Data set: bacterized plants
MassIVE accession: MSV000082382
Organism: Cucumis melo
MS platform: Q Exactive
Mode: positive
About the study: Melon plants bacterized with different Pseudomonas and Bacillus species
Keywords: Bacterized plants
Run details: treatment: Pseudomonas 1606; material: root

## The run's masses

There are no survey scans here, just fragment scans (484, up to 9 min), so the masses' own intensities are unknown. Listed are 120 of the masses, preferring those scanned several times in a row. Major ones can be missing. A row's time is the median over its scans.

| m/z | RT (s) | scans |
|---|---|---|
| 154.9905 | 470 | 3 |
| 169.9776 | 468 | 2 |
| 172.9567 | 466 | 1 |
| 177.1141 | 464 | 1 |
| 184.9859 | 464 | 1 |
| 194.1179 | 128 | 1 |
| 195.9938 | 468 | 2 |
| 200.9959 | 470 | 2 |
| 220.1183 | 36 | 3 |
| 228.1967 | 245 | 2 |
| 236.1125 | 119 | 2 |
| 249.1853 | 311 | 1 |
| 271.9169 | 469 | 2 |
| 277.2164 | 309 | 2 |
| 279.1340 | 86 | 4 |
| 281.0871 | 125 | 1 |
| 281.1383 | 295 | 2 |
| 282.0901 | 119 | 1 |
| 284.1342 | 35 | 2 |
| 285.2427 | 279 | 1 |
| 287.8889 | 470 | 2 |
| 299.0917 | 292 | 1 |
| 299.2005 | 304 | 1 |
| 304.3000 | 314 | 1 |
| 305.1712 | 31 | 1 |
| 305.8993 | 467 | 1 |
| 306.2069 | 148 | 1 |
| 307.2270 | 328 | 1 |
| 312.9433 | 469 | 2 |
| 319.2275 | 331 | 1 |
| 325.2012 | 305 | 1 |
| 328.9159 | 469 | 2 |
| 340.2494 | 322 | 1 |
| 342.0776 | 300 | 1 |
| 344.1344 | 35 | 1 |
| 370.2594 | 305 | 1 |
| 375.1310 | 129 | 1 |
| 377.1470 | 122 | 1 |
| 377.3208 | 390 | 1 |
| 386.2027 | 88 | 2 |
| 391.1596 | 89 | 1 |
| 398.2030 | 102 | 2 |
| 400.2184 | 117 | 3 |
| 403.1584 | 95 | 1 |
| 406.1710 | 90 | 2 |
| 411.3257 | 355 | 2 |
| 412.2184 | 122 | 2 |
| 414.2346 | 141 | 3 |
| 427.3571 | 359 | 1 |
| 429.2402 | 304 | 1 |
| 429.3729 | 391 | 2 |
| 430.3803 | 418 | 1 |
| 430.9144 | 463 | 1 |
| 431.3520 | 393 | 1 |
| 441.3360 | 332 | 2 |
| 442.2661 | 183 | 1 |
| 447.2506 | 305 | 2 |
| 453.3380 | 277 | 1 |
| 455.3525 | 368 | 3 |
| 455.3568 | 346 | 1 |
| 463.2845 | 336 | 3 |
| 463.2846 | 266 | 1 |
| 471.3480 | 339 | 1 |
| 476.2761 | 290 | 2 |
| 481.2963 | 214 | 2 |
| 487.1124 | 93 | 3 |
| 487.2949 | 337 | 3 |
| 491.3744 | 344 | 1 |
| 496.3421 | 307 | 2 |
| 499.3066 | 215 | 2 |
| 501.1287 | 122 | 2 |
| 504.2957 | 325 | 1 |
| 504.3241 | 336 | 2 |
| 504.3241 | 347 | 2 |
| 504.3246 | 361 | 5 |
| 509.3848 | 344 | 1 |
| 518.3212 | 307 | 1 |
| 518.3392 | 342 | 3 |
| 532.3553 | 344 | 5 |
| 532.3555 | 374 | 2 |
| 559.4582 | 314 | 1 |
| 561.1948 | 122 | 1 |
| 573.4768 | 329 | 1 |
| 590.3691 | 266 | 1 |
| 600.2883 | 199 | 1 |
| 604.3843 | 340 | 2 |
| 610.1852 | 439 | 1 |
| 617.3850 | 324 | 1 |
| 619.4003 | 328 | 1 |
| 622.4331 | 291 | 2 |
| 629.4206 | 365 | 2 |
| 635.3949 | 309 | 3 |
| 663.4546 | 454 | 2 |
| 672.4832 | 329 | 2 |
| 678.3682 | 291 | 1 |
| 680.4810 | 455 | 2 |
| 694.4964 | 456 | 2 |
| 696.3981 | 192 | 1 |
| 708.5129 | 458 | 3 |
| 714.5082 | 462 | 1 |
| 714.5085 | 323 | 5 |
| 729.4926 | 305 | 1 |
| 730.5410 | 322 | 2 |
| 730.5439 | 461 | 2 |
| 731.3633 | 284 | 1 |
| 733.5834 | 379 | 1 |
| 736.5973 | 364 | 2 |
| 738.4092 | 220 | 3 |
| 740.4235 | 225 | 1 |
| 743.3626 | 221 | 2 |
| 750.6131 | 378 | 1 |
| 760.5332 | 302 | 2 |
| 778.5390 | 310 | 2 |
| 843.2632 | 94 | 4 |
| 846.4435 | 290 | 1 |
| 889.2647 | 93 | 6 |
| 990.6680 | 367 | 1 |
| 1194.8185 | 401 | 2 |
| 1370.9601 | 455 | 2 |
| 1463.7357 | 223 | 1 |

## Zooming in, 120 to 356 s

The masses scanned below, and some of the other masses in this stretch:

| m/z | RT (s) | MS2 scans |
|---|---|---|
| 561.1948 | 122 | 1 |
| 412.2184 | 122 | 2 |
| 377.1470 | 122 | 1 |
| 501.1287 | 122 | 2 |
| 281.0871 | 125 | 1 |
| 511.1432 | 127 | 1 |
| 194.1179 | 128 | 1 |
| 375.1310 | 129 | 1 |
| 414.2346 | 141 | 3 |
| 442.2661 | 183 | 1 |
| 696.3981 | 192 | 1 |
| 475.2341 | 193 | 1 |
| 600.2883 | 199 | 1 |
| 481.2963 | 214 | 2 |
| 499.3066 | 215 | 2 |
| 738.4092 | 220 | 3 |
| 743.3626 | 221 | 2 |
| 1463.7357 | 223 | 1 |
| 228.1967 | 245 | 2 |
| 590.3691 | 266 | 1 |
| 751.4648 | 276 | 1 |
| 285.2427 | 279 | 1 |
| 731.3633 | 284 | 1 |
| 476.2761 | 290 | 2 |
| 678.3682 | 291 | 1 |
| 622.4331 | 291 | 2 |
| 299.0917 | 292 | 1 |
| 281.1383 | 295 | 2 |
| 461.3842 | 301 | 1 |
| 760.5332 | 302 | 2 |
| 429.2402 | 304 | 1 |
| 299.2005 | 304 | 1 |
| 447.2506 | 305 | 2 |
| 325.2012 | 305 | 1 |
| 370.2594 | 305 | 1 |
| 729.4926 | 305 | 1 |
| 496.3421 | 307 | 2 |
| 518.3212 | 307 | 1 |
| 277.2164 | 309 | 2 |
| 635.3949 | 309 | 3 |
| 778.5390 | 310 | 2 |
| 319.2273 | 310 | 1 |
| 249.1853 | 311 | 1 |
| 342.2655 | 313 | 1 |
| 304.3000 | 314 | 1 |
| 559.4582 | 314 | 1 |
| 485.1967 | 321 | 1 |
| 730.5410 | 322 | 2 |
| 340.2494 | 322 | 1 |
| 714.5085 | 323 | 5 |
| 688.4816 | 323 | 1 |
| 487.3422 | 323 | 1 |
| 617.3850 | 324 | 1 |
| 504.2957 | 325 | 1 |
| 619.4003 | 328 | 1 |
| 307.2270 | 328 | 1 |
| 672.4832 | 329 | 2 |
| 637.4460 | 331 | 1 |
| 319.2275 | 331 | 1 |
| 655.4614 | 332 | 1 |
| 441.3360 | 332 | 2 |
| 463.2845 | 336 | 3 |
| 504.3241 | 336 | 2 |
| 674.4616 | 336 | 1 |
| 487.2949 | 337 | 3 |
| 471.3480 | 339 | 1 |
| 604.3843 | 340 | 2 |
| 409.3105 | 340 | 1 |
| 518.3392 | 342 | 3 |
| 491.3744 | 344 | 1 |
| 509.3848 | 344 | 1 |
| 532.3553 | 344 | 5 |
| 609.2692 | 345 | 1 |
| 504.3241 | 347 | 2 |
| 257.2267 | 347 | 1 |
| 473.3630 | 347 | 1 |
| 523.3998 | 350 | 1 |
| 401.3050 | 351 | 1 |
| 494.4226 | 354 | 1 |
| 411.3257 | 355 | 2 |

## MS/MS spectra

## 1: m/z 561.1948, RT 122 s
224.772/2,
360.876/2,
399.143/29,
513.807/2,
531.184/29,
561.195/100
Composition C26H34NaO12+; not identified further. Confidence 0.96.
Ranked candidates for C26H34O12 [M+Na]+:
- 0.22 Diosbulbinoside F, COC(=O)C1CC(O)CC2C1=C(OC1OC(CO)C(O)C(O)C1O)CC1C(=O)OC(c3ccoc3)CC12C
- 0.78 other
Peak formulas, by exact mass:
- 399.143 = C20H24NaO7+
- 531.184 = C25H32NaO11+ loss of CH2O
- 561.195 = precursor

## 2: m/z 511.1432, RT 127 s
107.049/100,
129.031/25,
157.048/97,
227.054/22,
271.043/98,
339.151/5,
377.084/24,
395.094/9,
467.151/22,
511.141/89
Ion C21H28NaO13+, likely [M+Na]+ of C21H28O13; structure open. Confidence 0.98.
Peak formulas, by exact mass:
- 107.049 = C7H7O+
- 129.031 = C7H6NaO+
- 157.048 = C5H10NaO4+
- 227.054 = C8H12NaO6+
- 271.043 = C9H12NaO8+
- 377.084 = C16H18NaO9+
- 395.094 = C16H20NaO10+
- 467.151 = C20H28NaO11+ loss of CO2
- 511.141 = precursor

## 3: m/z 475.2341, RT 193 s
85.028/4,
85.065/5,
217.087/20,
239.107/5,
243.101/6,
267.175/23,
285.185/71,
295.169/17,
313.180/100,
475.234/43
Composition C26H35O8+; not identified further. Confidence 0.92.
Peak formulas, by exact mass:
- 85.065 = C5H9O+
- 217.087 = C13H13O3+
- 239.107 = C16H15O2+
- 243.101 = C15H15O3+
- 267.175 = C19H23O+
- 285.185 = C19H25O2+
- 295.169 = C20H23O2+
- 313.180 = C20H25O3+
- 475.234 = precursor

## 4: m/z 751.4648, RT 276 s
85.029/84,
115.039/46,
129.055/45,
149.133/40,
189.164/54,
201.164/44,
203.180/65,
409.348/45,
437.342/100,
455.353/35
Putatively alpha-Hederin (C41H66O12, [M+H]+): CC1OC(OC2C(OC3CCC4(C)C(CCC5(C)C4CC=C4C6CC(C)(C)CCC6(C(=O)O)CCC45C)C3(C)CO)OCC(O)C2O)C(O)C(O)C1O No standard was run, so an isomer is possible.
Peak formulas, by exact mass:
- 85.029 = C4H5O2+
- 115.039 = C5H7O3+
- 129.055 = C6H9O3+
- 149.133 = C11H17+
- 189.164 = C14H21+
- 201.164 = C15H21+
- 203.180 = C15H23+
- 409.348 = C29H45O+
- 437.342 = C30H45O2+
- 455.353 = C30H47O3+

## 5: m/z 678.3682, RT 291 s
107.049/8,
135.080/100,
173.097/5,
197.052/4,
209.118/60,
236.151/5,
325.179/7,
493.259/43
[M+NH4]+ of C39H48O9; best candidate, uncertain: CC(C)(c1ccc(OCC(O)CO)cc1)c1ccc(OCC(O)COc2ccc(C(C)(C)c3ccc(OCC(O)CO)cc3)cc2)cc1. Confidence 0.56.
Ranked candidates for C39H48O9 [M+NH4]+:
- 0.56 CC(C)(c1ccc(OCC(O)CO)cc1)c1ccc(OCC(O)COc2ccc(C(C)(C)c3ccc(OCC(O)CO)cc3)cc2)cc1
- 0.09 COC(O)COc1ccc(C(C)(C)c2ccc(OCC(O)COc3ccc(C(C)(C)c4ccc(OCC(O)OC)cc4)cc3)cc2)cc1
- 0.35 other
Peak formulas, by exact mass:
- 107.049 = C7H7O+
- 135.080 = C9H11O+
- 173.097 = C12H13O+
- 209.118 = C12H17O3+
- 236.151 = C10H22NO5+
- 325.179 = C21H25O3+
- 493.259 = C30H37O6+

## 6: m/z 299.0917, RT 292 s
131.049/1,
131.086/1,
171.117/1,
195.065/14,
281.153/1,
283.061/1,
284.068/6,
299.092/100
Ion C17H15O5+, likely [M+H]+ of C17H14O5; structure open. Confidence 0.84.
Peak formulas, by exact mass:
- 131.049 = C9H7O+
- 131.086 = C10H11+
- 195.065 = C10H11O4+
- 283.061 = C16H11O5+ loss of CH4
- 284.068 = C16H12O5+•
- 299.092 = precursor

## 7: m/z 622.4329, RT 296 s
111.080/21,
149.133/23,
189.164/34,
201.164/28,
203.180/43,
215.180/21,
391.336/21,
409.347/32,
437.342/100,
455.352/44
Composition C35H60NO8+; not identified further. Confidence 1.00. Class: Prenol lipids.
Peak formulas, by exact mass:
- 111.080 = C7H11O+
- 149.133 = C11H17+
- 189.164 = C14H21+
- 201.164 = C15H21+
- 203.180 = C15H23+
- 215.180 = C16H23+
- 409.347 = C29H45O+
- 455.352 = C30H47O3+

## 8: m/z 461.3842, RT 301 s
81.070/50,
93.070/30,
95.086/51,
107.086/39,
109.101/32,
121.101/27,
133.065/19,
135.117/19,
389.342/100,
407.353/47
Ion C26H53O6+, likely [M+H]+ of C26H52O6; structure open. Confidence 0.91.
Ranked candidates for C26H52O6 [M+H]+:
- 0.11 2,16,17,21-tetrahydroxyhexacosanoic acid, CCCCCC(O)CCCC(O)C(O)CCCCCCCCCCCCCC(O)C(=O)O
- 0.03 [1,2,2,3,3-pentakis(hydroxymethyl)cycloicosyl]methanol, OCC1(CO)CCCCCCCCCCCCCCCCCC(CO)(CO)C1(CO)CO
- 0.86 other
Peak formulas, by exact mass:
- 81.070 = C6H9+
- 93.070 = C7H9+
- 95.086 = C7H11+
- 107.086 = C8H11+
- 109.101 = C8H13+
- 121.101 = C9H13+
- 133.065 = C9H9O+
- 135.117 = C10H15+
- 389.342 = C26H45O2+
- 407.353 = C26H47O3+ loss of 3 H2O

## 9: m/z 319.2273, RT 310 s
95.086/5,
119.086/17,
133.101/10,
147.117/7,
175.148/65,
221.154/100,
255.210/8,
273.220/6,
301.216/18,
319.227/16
Composition C20H31O3+; not identified further. Confidence 0.99.
Peak formulas, by exact mass:
- 95.086 = C7H11+
- 119.086 = C9H11+
- 133.101 = C10H13+
- 147.117 = C11H15+
- 175.148 = C13H19+
- 221.154 = C14H21O2+ loss of C6H10O
- 255.210 = C19H27+ loss of CH2O2 + H2O
- 273.220 = C19H29O+ loss of CH2O2
- 301.216 = C20H29O2+ loss of H2O
- 319.227 = precursor

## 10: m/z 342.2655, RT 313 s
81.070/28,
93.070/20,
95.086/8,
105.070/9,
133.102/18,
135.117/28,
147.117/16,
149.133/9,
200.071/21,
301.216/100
Best ion formula, uncertain: C19H36NO4+. A better scan would help confirm this.

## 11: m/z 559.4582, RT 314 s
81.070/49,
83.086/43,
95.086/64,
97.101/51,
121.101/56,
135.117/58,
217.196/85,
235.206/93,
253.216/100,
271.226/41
Ion C32H63O7+, likely [M+H]+ of C32H62O7; structure open. Confidence 0.94.
Ranked candidates for C32H62O7 [M+H]+:
- 0.17 O=C(O)CCCCCCCCC(O)CCCCCCOC(=O)CCCCCCCCC(O)CCCCCCO
- 0.06 O=C(O)CCCCCCCCC(CCCCCCO)OC(=O)CCCCCCCCC(O)CCCCCCO
- 0.77 other
Peak formulas, by exact mass:
- 81.070 = C6H9+
- 83.086 = C6H11+
- 95.086 = C7H11+
- 97.101 = C7H13+
- 121.101 = C9H13+
- 135.117 = C10H15+
- 217.196 = C16H25+
- 235.206 = C16H27O+
- 253.216 = C16H29O2+
- 271.226 = C16H31O3+

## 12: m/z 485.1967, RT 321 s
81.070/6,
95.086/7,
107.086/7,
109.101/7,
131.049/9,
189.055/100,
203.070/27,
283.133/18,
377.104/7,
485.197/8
Composition C30H29O6+; not identified further. Confidence 0.95.
Ranked candidates for C30H28O6 [M+H]+:
- 0.07 Thamnosin, COc1cc2oc(=O)ccc2cc1C=CC1(C)CCC(C)=CC1c1cc2ccc(=O)oc2cc1OC
- 0.04 C=C(C)C1C(c2c(OC)ccc3ccc(=O)oc23)C=C(C)CC1c1c(OC)ccc2ccc(=O)oc12
- 0.04 COc1ccc2ccc(=O)oc2c1C=CC1(C)CCC(C)=CC1c1c(OC)ccc2ccc(=O)oc12
- 0.85 other
Peak formulas, by exact mass:
- 81.070 = C6H9+
- 95.086 = C7H11+
- 107.086 = C8H11+
- 109.101 = C8H13+
- 131.049 = C9H7O+
- 189.055 = C11H9O3+
- 203.070 = C12H11O3+
- 283.133 = C18H19O3+
- 377.104 = C22H17O6+
- 485.197 = precursor

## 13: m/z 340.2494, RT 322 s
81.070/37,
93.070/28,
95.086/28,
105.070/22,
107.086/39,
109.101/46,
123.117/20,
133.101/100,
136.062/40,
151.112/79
Ion C19H34NO4+, likely [M+NH4]+ of C19H30O4; structure open. Confidence 0.95.
Peak formulas, by exact mass:
- 81.070 = C6H9+
- 93.070 = C7H9+
- 95.086 = C7H11+
- 105.070 = C8H9+
- 107.086 = C8H11+
- 109.101 = C8H13+
- 123.117 = C9H15+
- 133.101 = C10H13+
- 151.112 = C10H15O+

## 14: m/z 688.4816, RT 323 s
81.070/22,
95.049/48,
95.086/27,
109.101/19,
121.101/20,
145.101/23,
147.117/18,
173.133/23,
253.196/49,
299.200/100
Tentative formulas, best first: C40H66NO8+, score 0.38. Fragments with one fitting formula: 173.133 C13H17+, 147.117 C11H15+, 145.101 C11H13+, 121.101 C9H13+, 109.101 C8H13+, 95.086 C7H11+, 95.049 C6H7O+, 81.070 C6H9+.

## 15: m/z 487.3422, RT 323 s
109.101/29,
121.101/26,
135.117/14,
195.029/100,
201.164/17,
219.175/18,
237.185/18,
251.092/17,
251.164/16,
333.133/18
Composition C30H47O5+; not identified further. Confidence 0.99.
Peak formulas, by exact mass:
- 109.101 = C8H13+
- 121.101 = C9H13+
- 135.117 = C10H15+
- 195.029 = C9H7O5+
- 201.164 = C15H21+
- 219.175 = C15H23O+
- 237.185 = C15H25O2+
- 251.092 = C13H15O5+
- 251.164 = C15H23O3+

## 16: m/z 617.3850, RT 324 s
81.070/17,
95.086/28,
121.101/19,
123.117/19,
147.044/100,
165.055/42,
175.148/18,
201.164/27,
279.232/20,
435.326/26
Ion C39H53O6+, likely [M+H]+ of C39H52O6; structure open. Confidence 0.84.
Peak formulas, by exact mass:
- 81.070 = C6H9+
- 95.086 = C7H11+
- 121.101 = C9H13+
- 123.117 = C9H15+
- 147.044 = C9H7O2+
- 165.055 = C9H9O3+
- 175.148 = C13H19+
- 201.164 = C15H21+
- 279.232 = C18H31O2+
- 435.326 = C30H43O2+

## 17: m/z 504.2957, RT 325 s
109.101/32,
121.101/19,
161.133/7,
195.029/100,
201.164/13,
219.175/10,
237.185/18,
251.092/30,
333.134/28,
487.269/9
Ion C28H42NO7+, likely [M+NH4]+ of C28H38O7; structure open. Confidence 0.95.
Ranked candidates for C28H38O7 [M+NH4]+:
- 0.19 Macrocarpal N, CC(=O)CCC1C(C2C(=O)CCC2(C)C(CC(C)C)c2c(O)c(C=O)c(O)c(C=O)c2O)C1(C)C
- 0.81 other
Peak formulas, by exact mass:
- 109.101 = C8H13+
- 121.101 = C9H13+
- 161.133 = C12H17+
- 195.029 = C9H7O5+
- 201.164 = C15H21+
- 219.175 = C15H23O+
- 237.185 = C15H25O2+
- 251.092 = C13H15O5+
- 333.134 = C18H21O6+
- 487.269 = C28H39O7+ loss of NH3

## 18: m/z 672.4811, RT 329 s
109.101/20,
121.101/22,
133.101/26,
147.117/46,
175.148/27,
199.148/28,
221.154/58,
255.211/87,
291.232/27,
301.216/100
Ion C40H66NO7+, likely [M+NH4]+ of C40H62O7; structure open. Confidence 0.92. Class: Prenol lipids.
Peak formulas, by exact mass:
- 109.101 = C8H13+
- 121.101 = C9H13+
- 133.101 = C10H13+
- 147.117 = C11H15+
- 175.148 = C13H19+
- 199.148 = C15H19+
- 221.154 = C14H21O2+
- 255.211 = C19H27+
- 291.232 = C19H31O2+
- 301.216 = C20H29O2+

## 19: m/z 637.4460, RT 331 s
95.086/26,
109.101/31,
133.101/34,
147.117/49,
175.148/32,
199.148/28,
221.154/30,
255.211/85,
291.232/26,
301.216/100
Comes out with scan 18, and the two masses fit one molecule, C40H62O7, as [M+NH4]+ there and [M+H-H2O]+ here. That would make the ion C40H61O6+.
Peak formulas, by exact mass:
- 95.086 = C7H11+
- 109.101 = C8H13+
- 133.101 = C10H13+
- 147.117 = C11H15+
- 175.148 = C13H19+
- 199.148 = C15H19+
- 221.154 = C14H21O2+
- 255.211 = C19H27+
- 291.232 = C19H31O2+
- 301.216 = C20H29O2+

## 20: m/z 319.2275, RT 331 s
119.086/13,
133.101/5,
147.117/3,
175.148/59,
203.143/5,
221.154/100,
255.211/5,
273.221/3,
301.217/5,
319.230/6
Composition C20H31O3+; not identified further. Confidence 0.99.
Peak formulas, by exact mass:
- 119.086 = C9H11+
- 133.101 = C10H13+
- 175.148 = C13H19+
- 203.143 = C14H19O+
- 221.154 = C14H21O2+ loss of C6H10O
- 255.211 = C19H27+ loss of CH2O2 + H2O
- 301.217 = C20H29O2+ loss of H2O
- 319.230 = precursor

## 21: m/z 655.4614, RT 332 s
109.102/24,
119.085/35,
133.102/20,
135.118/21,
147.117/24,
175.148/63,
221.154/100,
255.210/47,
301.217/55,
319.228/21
Best ion formula, uncertain: C40H63O7+. Another ion of the same compound would help confirm this. Confidence 0.53.
Peak formulas, by exact mass:
- 109.102 = C8H13+
- 119.085 = C9H11+
- 133.102 = C10H13+
- 135.118 = C10H15+
- 147.117 = C11H15+
- 175.148 = C13H19+
- 221.154 = C14H21O2+
- 255.210 = C19H27+
- 301.217 = C20H29O2+
- 319.228 = C20H31O3+

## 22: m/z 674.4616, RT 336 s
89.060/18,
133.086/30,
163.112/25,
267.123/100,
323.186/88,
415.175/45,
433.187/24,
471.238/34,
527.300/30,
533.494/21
Composition C39H64NO8+; not identified further. Confidence 0.94.
Peak formulas, by exact mass:
- 163.112 = C11H15O+
- 267.123 = C14H19O5+
- 323.186 = C18H27O5+
- 433.187 = C23H29O8+

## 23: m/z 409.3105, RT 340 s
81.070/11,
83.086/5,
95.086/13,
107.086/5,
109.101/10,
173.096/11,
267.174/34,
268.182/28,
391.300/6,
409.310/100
Best ion formula, uncertain: C28H41O2+. Confidence 0.80.
Peak formulas, by exact mass:
- 81.070 = C6H9+
- 83.086 = C6H11+
- 95.086 = C7H11+
- 107.086 = C8H11+
- 109.101 = C8H13+
- 173.096 = C12H13O+
- 267.174 = C19H23O+
- 268.182 = C19H24O+•
- 391.300 = C28H39O+ loss of H2O
- 409.310 = precursor

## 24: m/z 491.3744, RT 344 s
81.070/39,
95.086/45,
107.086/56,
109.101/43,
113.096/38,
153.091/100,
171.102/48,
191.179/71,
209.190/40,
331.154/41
Composition C30H51O5+; not identified further. Confidence 0.99.
Peak formulas, by exact mass:
- 81.070 = C6H9+
- 95.086 = C7H11+
- 107.086 = C8H11+
- 109.101 = C8H13+
- 113.096 = C7H13O+
- 153.091 = C9H13O2+
- 171.102 = C9H15O3+
- 191.179 = C14H23+
- 209.190 = C14H25O+

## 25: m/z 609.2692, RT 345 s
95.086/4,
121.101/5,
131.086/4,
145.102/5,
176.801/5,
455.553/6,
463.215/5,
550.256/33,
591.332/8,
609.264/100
Best ion formula, uncertain: C32H42NaO10+. Confidence 0.59.
Ranked candidates for C32H42O10 [M+Na]+:
- 0.42 Isoyuanhuadine, C=C(C)C12OC3(C=CC=CCCCCC)OC1C1C4OC4(CO)C(O)C4(O)C(=O)C(C)=CC4C1(O3)C(C)C2OC(C)=O
- 0.58 other
Peak formulas, by exact mass:
- 95.086 = C7H11+
- 121.101 = C9H13+
- 131.086 = C10H11+
- 145.102 = C11H13+
- 609.264 = precursor

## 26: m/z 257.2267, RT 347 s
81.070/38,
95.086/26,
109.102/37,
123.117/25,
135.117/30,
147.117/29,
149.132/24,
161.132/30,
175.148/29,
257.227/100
Composition C19H29+; not identified further. Confidence 1.00.
Ranked candidates:
- 0.17 Androstane-3,17-diol, CC12CCC3C(CCC4CC(O)CCC43C)C1CCC2O as [M+H-2H2O]+
- 0.09 CC12CCCC1C1CC=C3CC(O)CCC3(C)C1CC2 as [M+H-H2O]+
- 0.09 CC12CCCC=C1CCC1C2CCC2(C)C(O)CCC12 as [M+H-H2O]+
- 0.65 other
Peak formulas, by exact mass:
- 81.070 = C6H9+
- 95.086 = C7H11+
- 109.102 = C8H13+
- 123.117 = C9H15+
- 135.117 = C10H15+
- 147.117 = C11H15+
- 149.132 = C11H17+
- 161.132 = C12H17+ loss of C7H12
- 175.148 = C13H19+ loss of C6H10
- 257.227 = precursor

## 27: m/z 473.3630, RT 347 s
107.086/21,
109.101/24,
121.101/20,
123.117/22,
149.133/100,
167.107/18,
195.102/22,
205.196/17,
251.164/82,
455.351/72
Ion C30H49O4+, likely [M+H]+ of C30H48O4; structure open. Confidence 0.86.
Peak formulas, by exact mass:
- 107.086 = C8H11+
- 109.101 = C8H13+
- 121.101 = C9H13+
- 123.117 = C9H15+
- 149.133 = C11H17+
- 167.107 = C10H15O2+
- 195.102 = C11H15O3+
- 205.196 = C15H25+
- 251.164 = C15H23O3+
- 455.351 = C30H47O3+ loss of H2O

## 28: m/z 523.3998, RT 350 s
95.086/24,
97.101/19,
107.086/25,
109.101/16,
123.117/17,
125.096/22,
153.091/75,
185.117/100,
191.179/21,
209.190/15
Best ion formula, uncertain: C31H55O6+. Another ion of the same compound would help confirm this. Confidence 0.63.
Peak formulas, by exact mass:
- 95.086 = C7H11+
- 97.101 = C7H13+
- 107.086 = C8H11+
- 109.101 = C8H13+
- 123.117 = C9H15+
- 125.096 = C8H13O+
- 153.091 = C9H13O2+
- 185.117 = C10H17O3+
- 191.179 = C14H23+
- 209.190 = C14H25O+

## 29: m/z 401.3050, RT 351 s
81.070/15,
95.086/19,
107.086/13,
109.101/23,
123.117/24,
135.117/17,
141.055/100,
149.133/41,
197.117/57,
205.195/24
Composition C26H41O3+; not identified further. Confidence 1.00.
Peak formulas, by exact mass:
- 81.070 = C6H9+
- 95.086 = C7H11+
- 107.086 = C8H11+
- 109.101 = C8H13+
- 123.117 = C9H15+
- 135.117 = C10H15+
- 141.055 = C7H9O3+
- 149.133 = C11H17+
- 197.117 = C11H17O3+
- 205.195 = C15H25+

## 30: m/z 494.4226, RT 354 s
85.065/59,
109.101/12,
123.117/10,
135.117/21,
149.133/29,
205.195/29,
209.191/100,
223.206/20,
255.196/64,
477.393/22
Ion C30H56NO4+, likely [M+NH4]+ of C30H52O4; structure open. Confidence 0.83.
Peak formulas, by exact mass:
- 85.065 = C5H9O+
- 109.101 = C8H13+
- 123.117 = C9H15+
- 135.117 = C10H15+
- 149.133 = C11H17+
- 205.195 = C15H25+
- 209.191 = C14H25O+
- 223.206 = C15H27O+
- 255.196 = C15H27O3+
- 477.393 = C30H53O4+ loss of NH3

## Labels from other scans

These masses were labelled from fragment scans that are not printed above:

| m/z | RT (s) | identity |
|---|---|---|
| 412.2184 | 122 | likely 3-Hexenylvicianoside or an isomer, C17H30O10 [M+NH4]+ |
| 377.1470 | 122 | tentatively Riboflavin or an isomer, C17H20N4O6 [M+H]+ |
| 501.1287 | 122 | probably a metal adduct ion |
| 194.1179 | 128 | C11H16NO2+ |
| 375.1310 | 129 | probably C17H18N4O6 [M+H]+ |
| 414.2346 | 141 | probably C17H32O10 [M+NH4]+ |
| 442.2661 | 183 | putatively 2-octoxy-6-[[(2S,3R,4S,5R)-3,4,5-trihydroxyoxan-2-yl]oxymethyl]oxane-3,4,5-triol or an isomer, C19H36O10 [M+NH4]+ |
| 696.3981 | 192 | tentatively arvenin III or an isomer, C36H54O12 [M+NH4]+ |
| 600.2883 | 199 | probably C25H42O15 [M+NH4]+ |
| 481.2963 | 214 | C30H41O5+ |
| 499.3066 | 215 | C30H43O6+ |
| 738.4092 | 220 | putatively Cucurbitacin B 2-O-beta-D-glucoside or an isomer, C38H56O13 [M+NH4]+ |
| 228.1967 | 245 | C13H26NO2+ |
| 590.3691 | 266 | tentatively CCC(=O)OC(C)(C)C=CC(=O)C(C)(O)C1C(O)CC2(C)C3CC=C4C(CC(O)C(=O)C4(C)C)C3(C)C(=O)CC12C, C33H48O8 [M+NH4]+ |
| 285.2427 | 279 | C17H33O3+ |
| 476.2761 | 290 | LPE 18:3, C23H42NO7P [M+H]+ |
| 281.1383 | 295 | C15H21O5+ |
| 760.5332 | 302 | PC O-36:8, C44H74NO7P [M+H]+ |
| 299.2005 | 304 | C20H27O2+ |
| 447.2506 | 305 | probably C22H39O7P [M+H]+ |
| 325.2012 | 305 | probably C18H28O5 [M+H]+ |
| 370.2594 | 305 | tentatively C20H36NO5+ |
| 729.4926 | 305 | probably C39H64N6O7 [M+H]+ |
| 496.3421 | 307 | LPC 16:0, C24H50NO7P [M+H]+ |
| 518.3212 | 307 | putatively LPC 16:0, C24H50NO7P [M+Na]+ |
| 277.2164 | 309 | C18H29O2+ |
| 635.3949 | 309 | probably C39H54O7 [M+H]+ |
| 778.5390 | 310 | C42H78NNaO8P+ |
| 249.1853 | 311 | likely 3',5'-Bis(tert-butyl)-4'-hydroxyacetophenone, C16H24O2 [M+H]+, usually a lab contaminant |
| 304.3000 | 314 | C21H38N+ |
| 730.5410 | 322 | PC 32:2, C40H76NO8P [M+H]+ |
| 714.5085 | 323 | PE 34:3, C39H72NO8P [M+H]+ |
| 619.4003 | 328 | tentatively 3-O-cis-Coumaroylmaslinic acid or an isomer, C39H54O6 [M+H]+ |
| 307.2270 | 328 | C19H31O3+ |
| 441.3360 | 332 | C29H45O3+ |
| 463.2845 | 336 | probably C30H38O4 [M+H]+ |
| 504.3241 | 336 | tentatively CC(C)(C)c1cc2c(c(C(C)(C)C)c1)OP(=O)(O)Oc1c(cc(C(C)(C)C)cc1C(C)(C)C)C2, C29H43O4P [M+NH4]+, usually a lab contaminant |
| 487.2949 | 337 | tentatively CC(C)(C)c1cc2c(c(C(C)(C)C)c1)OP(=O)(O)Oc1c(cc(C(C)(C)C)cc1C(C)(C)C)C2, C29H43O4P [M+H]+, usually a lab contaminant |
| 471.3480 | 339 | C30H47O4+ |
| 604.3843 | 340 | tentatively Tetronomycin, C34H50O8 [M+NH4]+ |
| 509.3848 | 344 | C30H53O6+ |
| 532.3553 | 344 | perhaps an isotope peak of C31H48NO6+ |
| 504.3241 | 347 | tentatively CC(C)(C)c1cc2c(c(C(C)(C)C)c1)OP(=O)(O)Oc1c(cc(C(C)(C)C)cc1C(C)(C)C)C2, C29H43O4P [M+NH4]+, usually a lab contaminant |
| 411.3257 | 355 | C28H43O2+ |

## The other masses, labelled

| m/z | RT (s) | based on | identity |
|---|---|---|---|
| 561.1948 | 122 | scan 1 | C26H34NaO12+ |
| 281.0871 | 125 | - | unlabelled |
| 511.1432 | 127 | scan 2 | probably C21H28O13 [M+Na]+ |
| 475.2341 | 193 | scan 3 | C26H35O8+ |
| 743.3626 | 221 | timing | probably [M+Na]+ of the molecule that gives 738.4092 (putatively Cucurbitacin B 2-O-beta-D-glucoside or an isomer) |
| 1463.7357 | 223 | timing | probably [2M+Na]+ of the molecule that gives 738.4092 (putatively Cucurbitacin B 2-O-beta-D-glucoside or an isomer) |
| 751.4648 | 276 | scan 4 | putatively alpha-Hederin or an isomer, C41H66O12 [M+H]+ |
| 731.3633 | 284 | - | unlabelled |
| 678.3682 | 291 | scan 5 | tentatively CC(C)(c1ccc(OCC(O)CO)cc1)c1ccc(OCC(O)COc2ccc(C(C)(C)c3ccc(OCC(O)CO)cc3)cc2)cc1, C39H48O9 [M+NH4]+, usually a lab contaminant |
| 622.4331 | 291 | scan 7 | C35H60NO8+ |
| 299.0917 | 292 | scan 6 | probably C17H14O5 [M+H]+ |
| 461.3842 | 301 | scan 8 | probably C26H52O6 [M+H]+ |
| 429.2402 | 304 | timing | probably [M+H-H2O]+ of the molecule that gives 447.2506 (C22H39O7P) |
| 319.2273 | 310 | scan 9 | C20H31O3+ |
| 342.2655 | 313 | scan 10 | tentatively C19H36NO4+ |
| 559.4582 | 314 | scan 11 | probably C32H62O7 [M+H]+ |
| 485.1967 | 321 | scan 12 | C30H29O6+ |
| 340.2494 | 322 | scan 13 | probably C19H30O4 [M+NH4]+ |
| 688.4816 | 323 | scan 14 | unlabelled |
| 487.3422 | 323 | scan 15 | C30H47O5+ |
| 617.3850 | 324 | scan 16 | probably C39H52O6 [M+H]+ |
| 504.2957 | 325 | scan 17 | probably C28H38O7 [M+NH4]+ |
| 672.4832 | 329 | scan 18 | probably C40H62O7 [M+NH4]+ |
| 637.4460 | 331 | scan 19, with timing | probably [M+H-H2O]+ of the molecule that gives 672.4832 (C40H62O7) |
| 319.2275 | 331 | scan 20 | C20H31O3+ |
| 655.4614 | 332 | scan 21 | tentatively C40H63O7+ |
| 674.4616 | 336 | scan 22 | C39H64NO8+ |
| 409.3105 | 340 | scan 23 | tentatively C28H41O2+ |
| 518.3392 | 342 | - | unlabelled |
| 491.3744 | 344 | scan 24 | C30H51O5+ |
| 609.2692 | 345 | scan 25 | tentatively C32H42NaO10+ |
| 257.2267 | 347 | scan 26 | C19H29+ |
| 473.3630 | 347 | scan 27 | probably C30H48O4 [M+H]+ |
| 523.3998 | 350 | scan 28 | tentatively C31H55O6+ |
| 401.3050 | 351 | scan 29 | C26H41O3+ |
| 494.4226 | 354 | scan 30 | probably C30H52O4 [M+NH4]+ |

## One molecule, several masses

- At 220 s, 3 masses probably come from one molecule, putatively Cucurbitacin B 2-O-beta-D-glucoside or an isomer (C38H56O13): 738.4092 [M+NH4]+, 743.3626 [M+Na]+ and 1463.7357 [2M+Na]+.
- At 305 s, 2 masses probably come from one molecule, C22H39O7P: 447.2506 [M+H]+ and 429.2402 [M+H-H2O]+.
- At 329 s, 2 masses probably come from one molecule, C40H62O7: 672.4832 [M+NH4]+ and 637.4460 [M+H-H2O]+.